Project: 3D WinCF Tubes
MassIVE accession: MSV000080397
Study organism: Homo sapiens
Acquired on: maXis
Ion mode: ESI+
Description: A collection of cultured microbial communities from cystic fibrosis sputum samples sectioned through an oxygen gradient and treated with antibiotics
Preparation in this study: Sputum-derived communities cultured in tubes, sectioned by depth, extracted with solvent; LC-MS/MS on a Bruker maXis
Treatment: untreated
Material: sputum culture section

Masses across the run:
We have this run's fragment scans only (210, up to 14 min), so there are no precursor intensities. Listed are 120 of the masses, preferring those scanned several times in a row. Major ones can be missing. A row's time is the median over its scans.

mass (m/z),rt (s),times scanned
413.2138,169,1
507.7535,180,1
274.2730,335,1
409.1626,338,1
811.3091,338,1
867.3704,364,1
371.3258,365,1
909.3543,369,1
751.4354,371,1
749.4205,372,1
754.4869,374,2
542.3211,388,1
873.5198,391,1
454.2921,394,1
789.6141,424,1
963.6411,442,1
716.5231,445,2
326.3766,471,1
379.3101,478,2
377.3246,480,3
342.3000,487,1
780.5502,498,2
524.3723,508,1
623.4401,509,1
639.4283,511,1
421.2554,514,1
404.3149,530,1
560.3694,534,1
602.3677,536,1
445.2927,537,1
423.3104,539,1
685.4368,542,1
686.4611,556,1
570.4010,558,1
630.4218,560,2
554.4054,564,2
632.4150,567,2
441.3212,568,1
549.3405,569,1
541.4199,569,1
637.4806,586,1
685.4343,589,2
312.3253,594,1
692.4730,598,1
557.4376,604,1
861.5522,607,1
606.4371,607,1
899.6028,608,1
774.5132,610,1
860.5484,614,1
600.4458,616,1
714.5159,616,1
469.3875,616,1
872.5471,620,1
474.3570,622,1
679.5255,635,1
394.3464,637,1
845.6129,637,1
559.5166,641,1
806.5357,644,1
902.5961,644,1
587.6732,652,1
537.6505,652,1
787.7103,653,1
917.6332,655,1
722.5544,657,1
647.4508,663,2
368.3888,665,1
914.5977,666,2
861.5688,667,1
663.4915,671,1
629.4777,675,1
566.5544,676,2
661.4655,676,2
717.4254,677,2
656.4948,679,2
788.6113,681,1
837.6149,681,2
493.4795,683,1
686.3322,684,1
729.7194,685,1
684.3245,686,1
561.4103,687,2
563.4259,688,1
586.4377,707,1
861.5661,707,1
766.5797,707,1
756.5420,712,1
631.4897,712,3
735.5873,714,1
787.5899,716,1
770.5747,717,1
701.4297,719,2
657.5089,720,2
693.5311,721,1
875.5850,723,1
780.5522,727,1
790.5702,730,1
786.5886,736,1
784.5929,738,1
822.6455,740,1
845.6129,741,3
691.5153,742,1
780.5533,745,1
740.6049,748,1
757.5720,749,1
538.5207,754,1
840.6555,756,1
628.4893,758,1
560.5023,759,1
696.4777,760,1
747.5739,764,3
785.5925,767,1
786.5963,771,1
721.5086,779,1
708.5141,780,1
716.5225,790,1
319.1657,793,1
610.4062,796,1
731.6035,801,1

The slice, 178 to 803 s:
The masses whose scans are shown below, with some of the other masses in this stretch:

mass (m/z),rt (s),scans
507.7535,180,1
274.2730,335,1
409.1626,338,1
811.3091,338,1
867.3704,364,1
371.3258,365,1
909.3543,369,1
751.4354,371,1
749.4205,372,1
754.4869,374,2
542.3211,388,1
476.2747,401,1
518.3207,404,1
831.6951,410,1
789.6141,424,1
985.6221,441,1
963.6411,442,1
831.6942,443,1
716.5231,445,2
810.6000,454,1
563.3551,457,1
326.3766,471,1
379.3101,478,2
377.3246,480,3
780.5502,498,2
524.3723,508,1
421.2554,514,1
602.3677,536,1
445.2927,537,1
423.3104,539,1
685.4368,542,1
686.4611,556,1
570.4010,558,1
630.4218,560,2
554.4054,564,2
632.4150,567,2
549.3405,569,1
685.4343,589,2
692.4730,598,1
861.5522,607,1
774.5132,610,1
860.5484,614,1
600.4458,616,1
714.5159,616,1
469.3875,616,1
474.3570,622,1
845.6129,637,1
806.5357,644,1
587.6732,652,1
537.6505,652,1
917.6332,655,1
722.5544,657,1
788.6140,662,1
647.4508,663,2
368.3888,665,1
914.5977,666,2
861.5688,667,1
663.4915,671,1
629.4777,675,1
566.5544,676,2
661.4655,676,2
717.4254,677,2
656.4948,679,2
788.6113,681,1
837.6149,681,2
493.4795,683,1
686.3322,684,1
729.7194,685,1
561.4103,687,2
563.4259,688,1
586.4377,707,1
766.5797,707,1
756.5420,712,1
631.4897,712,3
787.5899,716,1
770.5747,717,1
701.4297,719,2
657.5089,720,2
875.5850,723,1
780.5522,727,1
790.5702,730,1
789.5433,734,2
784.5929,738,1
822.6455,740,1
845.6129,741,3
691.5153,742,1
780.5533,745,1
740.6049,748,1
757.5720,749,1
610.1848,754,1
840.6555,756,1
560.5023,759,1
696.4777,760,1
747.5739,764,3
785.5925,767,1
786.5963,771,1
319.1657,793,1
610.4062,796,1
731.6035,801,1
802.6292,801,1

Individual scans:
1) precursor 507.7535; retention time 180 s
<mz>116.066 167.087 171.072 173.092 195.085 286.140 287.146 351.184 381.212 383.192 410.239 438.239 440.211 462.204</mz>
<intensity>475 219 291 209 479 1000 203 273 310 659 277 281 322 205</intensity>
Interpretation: No confident formula. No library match.

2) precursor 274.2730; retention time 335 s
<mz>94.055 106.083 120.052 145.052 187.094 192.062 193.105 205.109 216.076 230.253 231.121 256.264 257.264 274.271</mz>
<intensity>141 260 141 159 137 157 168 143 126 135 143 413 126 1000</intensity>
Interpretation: Tentative composition C16H36NO2+. Much of the strong signal is not assigned to this ion.

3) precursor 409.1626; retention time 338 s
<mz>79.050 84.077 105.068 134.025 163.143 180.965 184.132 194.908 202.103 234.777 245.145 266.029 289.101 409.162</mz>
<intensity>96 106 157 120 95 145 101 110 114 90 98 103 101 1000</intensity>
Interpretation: Tentative composition C22H26NaO6+. This scan alone may not settle the call.

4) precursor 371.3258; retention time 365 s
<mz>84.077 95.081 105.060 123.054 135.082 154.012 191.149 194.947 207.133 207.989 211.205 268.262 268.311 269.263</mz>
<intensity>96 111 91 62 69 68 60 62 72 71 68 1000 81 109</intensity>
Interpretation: Composition C21H43N2O3+; not identified further. This scan alone may not settle the call.
Annotated peaks: 123.054 C6H7N2O+; 211.205 C14H27O+; 268.262 C17H34NO+

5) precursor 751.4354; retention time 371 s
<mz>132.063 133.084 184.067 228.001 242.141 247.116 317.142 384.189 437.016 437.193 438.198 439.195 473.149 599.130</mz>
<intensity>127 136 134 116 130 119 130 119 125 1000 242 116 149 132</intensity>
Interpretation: No confident formula. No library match.

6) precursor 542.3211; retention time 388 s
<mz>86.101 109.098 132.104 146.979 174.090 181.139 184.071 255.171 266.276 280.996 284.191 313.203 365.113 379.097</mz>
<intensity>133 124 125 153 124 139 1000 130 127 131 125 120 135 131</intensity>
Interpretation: Tentative composition C28H49NO7P+. This scan alone may not settle the call.

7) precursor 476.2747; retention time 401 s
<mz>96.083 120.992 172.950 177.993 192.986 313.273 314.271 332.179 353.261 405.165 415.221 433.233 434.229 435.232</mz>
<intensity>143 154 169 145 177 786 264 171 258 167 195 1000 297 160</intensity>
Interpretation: Likely the lipid LPE 16:0 (C21H44NO7P, [M+Na]+).
Annotated peaks: 192.986 C3H7NaO6P+; 313.273 C19H37O3+; 415.221 C19H37NaO6P+; 433.233 C19H39NaO7P+; 434.229 C18H38NNaO7P+

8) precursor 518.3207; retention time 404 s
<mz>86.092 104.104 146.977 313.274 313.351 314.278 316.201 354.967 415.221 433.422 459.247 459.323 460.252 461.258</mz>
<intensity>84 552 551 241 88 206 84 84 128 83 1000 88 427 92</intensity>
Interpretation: A weak lead: LPC 16:0, C24H50NO7P, [M+Na]+. This scan alone may not settle the call.
Annotated peaks: 313.274 C19H37O3+; 415.221 C19H37NaO6P+; 459.247 C21H41NaO7P+; 459.323 C23H49NaO5P+

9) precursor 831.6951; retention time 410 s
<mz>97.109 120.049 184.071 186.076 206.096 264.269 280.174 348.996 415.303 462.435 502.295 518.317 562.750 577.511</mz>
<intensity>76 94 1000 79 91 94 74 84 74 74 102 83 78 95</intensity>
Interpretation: Tentative composition C47H96N2O7P+.

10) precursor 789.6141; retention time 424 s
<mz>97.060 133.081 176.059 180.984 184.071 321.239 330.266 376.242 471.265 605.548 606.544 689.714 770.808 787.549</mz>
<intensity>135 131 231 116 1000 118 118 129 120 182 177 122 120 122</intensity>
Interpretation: Tentative composition C43H86N2O8P+.

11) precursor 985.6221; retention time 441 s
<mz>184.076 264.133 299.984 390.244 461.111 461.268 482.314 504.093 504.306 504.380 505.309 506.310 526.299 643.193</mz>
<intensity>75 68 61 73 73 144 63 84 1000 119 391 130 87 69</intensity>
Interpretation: Tentative composition C46H96N2NaO14P2+. This scan alone may not settle the call.

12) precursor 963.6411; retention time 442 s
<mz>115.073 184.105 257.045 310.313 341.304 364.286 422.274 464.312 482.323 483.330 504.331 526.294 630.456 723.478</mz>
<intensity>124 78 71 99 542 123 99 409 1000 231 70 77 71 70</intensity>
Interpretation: Tentative composition C46H97N2O14P2+. This scan alone may not settle the call.
Annotated peaks: 341.304 C21H41O3+

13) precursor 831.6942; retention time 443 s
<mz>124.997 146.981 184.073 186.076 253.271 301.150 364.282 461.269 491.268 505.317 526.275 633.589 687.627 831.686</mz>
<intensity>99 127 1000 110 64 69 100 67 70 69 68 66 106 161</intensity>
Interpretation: Likely the lipid SM 42:1;O3 (C47H95N2O7P, [M+H]+).
Annotated peaks: 124.997 C4HN2O3+; 301.150 C10H26N2O6P+; 364.282 C22H38NO3+; 831.686 C47H96N2O7P+ precursor

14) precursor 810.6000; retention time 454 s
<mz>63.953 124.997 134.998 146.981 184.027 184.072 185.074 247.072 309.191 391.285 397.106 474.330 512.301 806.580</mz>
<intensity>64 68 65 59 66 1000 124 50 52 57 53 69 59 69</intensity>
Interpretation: Ion C46H85NO8P+, likely [M+H]+ of C46H84NO8P; structure open.
Annotated peaks: 247.072 C10H16O5P+; 391.285 C24H39O4+; 474.330 C25H49NO5P+

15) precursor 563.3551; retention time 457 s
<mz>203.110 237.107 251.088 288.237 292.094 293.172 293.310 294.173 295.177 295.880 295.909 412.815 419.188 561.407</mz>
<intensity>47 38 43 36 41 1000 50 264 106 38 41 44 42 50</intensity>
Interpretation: Tentative composition C30H52NaO8+.
Annotated peaks: 251.088 C11H16NaO5+

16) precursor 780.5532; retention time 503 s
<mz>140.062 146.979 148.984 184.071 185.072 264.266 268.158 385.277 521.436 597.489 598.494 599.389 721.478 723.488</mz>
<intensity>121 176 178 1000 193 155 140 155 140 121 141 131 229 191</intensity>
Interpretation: Tentative composition C44H79NO8P+.
Annotated peaks: 264.266 C18H34N+; 721.478 C41H70O8P+; 723.488 C41H72O8P+

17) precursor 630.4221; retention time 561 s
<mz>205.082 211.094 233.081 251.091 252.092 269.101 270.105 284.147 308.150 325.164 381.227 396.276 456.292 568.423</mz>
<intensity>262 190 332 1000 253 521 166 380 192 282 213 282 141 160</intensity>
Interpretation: Tentative composition C33H60NO10+. This scan alone may not settle the call.
Annotated peaks: 211.094 C11H15O4+; 233.081 C13H13O4+; 251.091 C13H15O5+; 269.101 C13H17O6+; 284.147 C14H22NO5+; 308.150 C16H22NO5+; 325.164 C17H25O6+; 381.227 C21H33O6+; 396.276 C22H38NO5+; 456.292 C24H42NO7+; 568.423 C32H58NO7+

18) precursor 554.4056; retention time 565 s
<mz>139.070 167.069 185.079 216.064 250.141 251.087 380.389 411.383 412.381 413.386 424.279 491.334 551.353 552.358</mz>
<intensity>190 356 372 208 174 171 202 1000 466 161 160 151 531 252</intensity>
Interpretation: Tentative composition C31H56NO7+.
Annotated peaks: 167.069 C9H11O3+; 185.079 C9H13O4+; 216.064 C12H10NO3+; 380.389 C25H50NO+; 411.383 C26H51O3+; 491.334 C29H47O6+

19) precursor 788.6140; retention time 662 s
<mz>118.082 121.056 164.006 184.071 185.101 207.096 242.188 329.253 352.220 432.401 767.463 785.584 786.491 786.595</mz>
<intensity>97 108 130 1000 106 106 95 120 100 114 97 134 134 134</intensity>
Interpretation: Likely the lipid PC 36:1 (C44H86NO8P, [M+H]+).
Annotated peaks: 432.401 C25H54NO4+

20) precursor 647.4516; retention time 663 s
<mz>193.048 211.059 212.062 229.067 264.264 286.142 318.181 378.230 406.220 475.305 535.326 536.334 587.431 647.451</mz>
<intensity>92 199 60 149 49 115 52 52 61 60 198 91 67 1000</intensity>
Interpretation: Precursor loses C2H4O2 to 587.431. No confident formula. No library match.

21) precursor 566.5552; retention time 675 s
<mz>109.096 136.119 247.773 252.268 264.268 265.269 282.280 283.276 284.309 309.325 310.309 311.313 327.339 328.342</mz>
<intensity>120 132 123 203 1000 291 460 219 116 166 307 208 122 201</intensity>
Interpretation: Composition C36H72NO3+; not identified further. This scan alone may not settle the call.

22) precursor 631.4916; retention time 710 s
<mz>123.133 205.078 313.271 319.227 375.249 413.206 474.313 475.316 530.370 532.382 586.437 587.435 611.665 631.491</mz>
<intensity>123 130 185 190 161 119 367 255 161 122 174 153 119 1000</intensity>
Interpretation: Tentative composition C39H67O6+. This scan alone may not settle the call. Much of the strong signal is not assigned to this ion.

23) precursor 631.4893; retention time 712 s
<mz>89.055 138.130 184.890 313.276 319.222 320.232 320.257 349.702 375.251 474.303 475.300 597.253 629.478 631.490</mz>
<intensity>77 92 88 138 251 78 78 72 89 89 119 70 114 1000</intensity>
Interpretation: Tentative composition C37H68NaO6+. Another ion of the same compound would help confirm this.

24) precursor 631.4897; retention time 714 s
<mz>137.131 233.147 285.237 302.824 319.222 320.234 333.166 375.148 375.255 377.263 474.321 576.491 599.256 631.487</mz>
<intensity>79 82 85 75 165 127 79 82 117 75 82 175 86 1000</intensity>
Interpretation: Tentative composition C37H68NaO6+. Another ion of the same compound would help confirm this.

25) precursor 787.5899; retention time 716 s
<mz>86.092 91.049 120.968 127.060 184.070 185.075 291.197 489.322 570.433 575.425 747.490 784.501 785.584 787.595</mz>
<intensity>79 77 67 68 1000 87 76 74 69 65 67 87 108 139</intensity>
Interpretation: Tentative composition C43H84N2O8P+. This scan alone may not settle the call.

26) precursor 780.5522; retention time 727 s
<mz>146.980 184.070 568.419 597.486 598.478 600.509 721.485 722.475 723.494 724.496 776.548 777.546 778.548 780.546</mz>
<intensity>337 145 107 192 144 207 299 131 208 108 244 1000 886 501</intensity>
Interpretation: Tentative composition C42H80NNaO8P+.

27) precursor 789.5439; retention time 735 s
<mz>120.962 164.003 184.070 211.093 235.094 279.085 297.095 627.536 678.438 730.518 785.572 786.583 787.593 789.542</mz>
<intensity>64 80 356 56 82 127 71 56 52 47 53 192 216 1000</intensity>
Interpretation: No confident formula. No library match.

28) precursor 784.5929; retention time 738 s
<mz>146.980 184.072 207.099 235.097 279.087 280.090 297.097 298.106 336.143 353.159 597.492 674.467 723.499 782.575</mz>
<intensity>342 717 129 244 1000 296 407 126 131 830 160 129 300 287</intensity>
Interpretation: No confident formula. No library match.

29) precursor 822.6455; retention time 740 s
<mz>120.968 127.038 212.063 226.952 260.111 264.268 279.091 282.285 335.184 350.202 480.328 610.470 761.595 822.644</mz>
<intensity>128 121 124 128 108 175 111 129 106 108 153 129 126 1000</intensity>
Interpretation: A weak lead: HexCer 40:1;O3, C46H89NO9, [M+Na]+. Another ion of the same compound would help confirm this.
Annotated peaks: 127.038 C6H7O3+; 264.268 C18H34N+; 480.328 C25H47NNaO6+; 610.470 C35H64NO7+; 822.644 C46H89NNaO9+ precursor

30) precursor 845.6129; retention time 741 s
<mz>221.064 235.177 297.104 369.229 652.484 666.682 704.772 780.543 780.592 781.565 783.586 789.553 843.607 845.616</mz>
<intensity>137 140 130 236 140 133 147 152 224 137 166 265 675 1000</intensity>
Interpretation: Tentative composition C48H86NaO10+. Another ion of the same compound would help confirm this.

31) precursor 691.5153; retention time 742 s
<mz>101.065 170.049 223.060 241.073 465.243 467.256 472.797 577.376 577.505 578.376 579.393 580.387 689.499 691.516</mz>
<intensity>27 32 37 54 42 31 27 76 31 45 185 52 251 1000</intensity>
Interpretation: Tentative composition C39H72NaO8+. Another ion of the same compound would help confirm this.

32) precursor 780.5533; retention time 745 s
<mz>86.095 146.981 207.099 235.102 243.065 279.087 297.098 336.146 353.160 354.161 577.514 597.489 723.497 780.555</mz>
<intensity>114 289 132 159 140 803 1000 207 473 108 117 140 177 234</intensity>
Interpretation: Tentative composition C44H79NO8P+.

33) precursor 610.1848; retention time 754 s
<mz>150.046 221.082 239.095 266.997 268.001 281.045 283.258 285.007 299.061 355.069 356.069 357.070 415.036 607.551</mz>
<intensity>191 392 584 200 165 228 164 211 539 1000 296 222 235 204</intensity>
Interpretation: Likely siloxane background ion. This scan alone may not settle the call.

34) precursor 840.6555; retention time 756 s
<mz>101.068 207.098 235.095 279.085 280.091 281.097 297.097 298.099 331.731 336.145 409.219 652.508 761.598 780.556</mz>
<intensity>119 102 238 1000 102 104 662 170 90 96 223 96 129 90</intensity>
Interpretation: Ion C48H90NO10+, likely [M+NH4]+ of C48H86O10; structure open. This scan alone may not settle the call.
Annotated peaks: 235.095 C13H15O4+; 279.085 C14H15O6+; 281.097 C21H13O+; 297.097 C14H17O7+; 336.145 C17H22NO6+; 409.219 C22H33O7+; 652.508 C38H70NO7+

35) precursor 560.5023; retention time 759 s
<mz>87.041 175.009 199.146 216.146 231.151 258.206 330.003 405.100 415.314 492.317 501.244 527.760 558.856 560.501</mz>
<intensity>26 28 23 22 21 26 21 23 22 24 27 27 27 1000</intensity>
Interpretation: Composition C34H67NNaO3+; not identified further. Another ion of the same compound would help confirm this.

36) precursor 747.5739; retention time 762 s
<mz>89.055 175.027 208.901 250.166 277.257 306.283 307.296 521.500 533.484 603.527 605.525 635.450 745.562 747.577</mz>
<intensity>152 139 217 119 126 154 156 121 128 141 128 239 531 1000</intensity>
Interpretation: Tentative composition C43H80NaO8+. Another ion of the same compound would help confirm this.

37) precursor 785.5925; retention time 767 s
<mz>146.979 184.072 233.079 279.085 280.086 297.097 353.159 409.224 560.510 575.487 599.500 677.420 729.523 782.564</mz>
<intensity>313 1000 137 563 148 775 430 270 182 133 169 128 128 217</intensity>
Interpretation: Precursor loses C4H8 to 729.523. No confident formula. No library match.

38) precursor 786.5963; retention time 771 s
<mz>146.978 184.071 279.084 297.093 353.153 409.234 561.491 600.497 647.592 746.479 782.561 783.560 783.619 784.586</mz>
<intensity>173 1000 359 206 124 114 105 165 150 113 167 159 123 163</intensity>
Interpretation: Tentative composition C44H85NO8P+.

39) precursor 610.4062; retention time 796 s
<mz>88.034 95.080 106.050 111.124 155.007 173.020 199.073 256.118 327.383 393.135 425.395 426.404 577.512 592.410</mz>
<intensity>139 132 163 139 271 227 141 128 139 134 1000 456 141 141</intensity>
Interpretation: A weak lead: LPS 24:0, C30H60NO9P, [M+H]+.
Annotated peaks: 106.050 C3H8NO3+; 173.020 C3H10O6P+; 256.118 C12H18NO5+; 425.395 C27H53O3+

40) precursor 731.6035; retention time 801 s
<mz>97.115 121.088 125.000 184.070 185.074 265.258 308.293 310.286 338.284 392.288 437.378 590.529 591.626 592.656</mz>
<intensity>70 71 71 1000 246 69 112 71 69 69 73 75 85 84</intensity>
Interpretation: Composition C41H84N2O6P+; not identified further.

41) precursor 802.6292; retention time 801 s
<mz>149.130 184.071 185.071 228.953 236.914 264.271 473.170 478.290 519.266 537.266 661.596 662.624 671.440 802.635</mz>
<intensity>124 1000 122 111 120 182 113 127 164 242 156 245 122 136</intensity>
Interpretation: A weak lead: PC 37:1, C45H88NO8P, [M+H]+.

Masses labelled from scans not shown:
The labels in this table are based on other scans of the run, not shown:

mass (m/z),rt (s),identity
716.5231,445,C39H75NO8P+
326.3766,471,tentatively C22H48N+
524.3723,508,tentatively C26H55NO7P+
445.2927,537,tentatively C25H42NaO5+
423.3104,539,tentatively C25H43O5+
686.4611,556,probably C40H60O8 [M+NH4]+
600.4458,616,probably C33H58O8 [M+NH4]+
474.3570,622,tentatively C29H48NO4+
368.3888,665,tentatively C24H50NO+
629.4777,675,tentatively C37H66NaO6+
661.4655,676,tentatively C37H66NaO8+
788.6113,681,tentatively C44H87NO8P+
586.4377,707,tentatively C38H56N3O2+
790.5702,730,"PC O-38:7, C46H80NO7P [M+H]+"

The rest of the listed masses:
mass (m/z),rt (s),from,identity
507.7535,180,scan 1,no label
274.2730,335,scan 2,tentatively C16H36NO2+ (the spectrum may be mixed)
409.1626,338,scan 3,tentatively C22H26NaO6+
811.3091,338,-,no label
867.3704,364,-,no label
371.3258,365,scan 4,probably C21H43N2O3+
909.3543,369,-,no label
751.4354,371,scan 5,no label
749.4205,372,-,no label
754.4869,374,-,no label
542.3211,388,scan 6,tentatively C28H49NO7P+
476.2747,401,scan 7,"likely LPE 16:0, C21H44NO7P [M+Na]+"
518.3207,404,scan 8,"tentatively LPC 16:0, C24H50NO7P [M+Na]+"
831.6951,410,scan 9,tentatively C47H96N2O7P+
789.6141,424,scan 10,tentatively C43H86N2O8P+
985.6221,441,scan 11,tentatively C46H96N2NaO14P2+
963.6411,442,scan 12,tentatively C46H97N2O14P2+
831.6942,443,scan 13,"likely SM 42:1;O3, C47H95N2O7P [M+H]+"
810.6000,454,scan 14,probably C46H84NO8P [M+H]+
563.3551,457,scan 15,tentatively C30H52NaO8+
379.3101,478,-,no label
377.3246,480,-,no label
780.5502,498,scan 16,tentatively C44H79NO8P+
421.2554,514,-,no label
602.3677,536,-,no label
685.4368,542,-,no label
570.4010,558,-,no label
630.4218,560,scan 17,tentatively C33H60NO10+
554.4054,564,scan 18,tentatively C31H56NO7+
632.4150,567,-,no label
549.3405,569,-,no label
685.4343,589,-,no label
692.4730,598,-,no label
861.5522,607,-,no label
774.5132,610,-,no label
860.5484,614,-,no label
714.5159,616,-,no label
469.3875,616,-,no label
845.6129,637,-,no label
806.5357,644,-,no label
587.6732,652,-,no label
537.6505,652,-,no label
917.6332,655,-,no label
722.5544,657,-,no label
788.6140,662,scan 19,"likely PC 36:1, C44H86NO8P [M+H]+"
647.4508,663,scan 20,no label
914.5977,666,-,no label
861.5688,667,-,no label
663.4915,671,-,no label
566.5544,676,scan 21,probably C36H72NO3+
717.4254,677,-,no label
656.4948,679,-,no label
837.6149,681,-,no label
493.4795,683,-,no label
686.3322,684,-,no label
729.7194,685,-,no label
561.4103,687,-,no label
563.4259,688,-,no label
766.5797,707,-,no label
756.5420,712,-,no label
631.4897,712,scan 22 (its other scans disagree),tentatively C39H67O6+ (the spectrum may be mixed)
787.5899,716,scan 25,tentatively C43H84N2O8P+
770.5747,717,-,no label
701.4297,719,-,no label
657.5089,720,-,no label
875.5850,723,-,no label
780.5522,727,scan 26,tentatively C42H80NNaO8P+
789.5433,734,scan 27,no label
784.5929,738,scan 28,no label
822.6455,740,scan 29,"tentatively HexCer 40:1;O3, C46H89NO9 [M+Na]+"
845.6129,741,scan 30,tentatively C48H86NaO10+
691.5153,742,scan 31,tentatively C39H72NaO8+
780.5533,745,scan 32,tentatively C44H79NO8P+
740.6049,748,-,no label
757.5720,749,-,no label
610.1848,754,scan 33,probably a siloxane background ion
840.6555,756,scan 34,probably C48H86O10 [M+NH4]+
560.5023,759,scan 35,probably C34H67NNaO3+
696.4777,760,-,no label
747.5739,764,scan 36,tentatively C43H80NaO8+
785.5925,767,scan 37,no label
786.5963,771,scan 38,tentatively C44H85NO8P+
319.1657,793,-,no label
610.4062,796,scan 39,"tentatively LPS 24:0, C30H60NO9P [M+H]+"
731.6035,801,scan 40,probably C41H84N2O6P+
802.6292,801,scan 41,"tentatively PC 37:1, C45H88NO8P [M+H]+"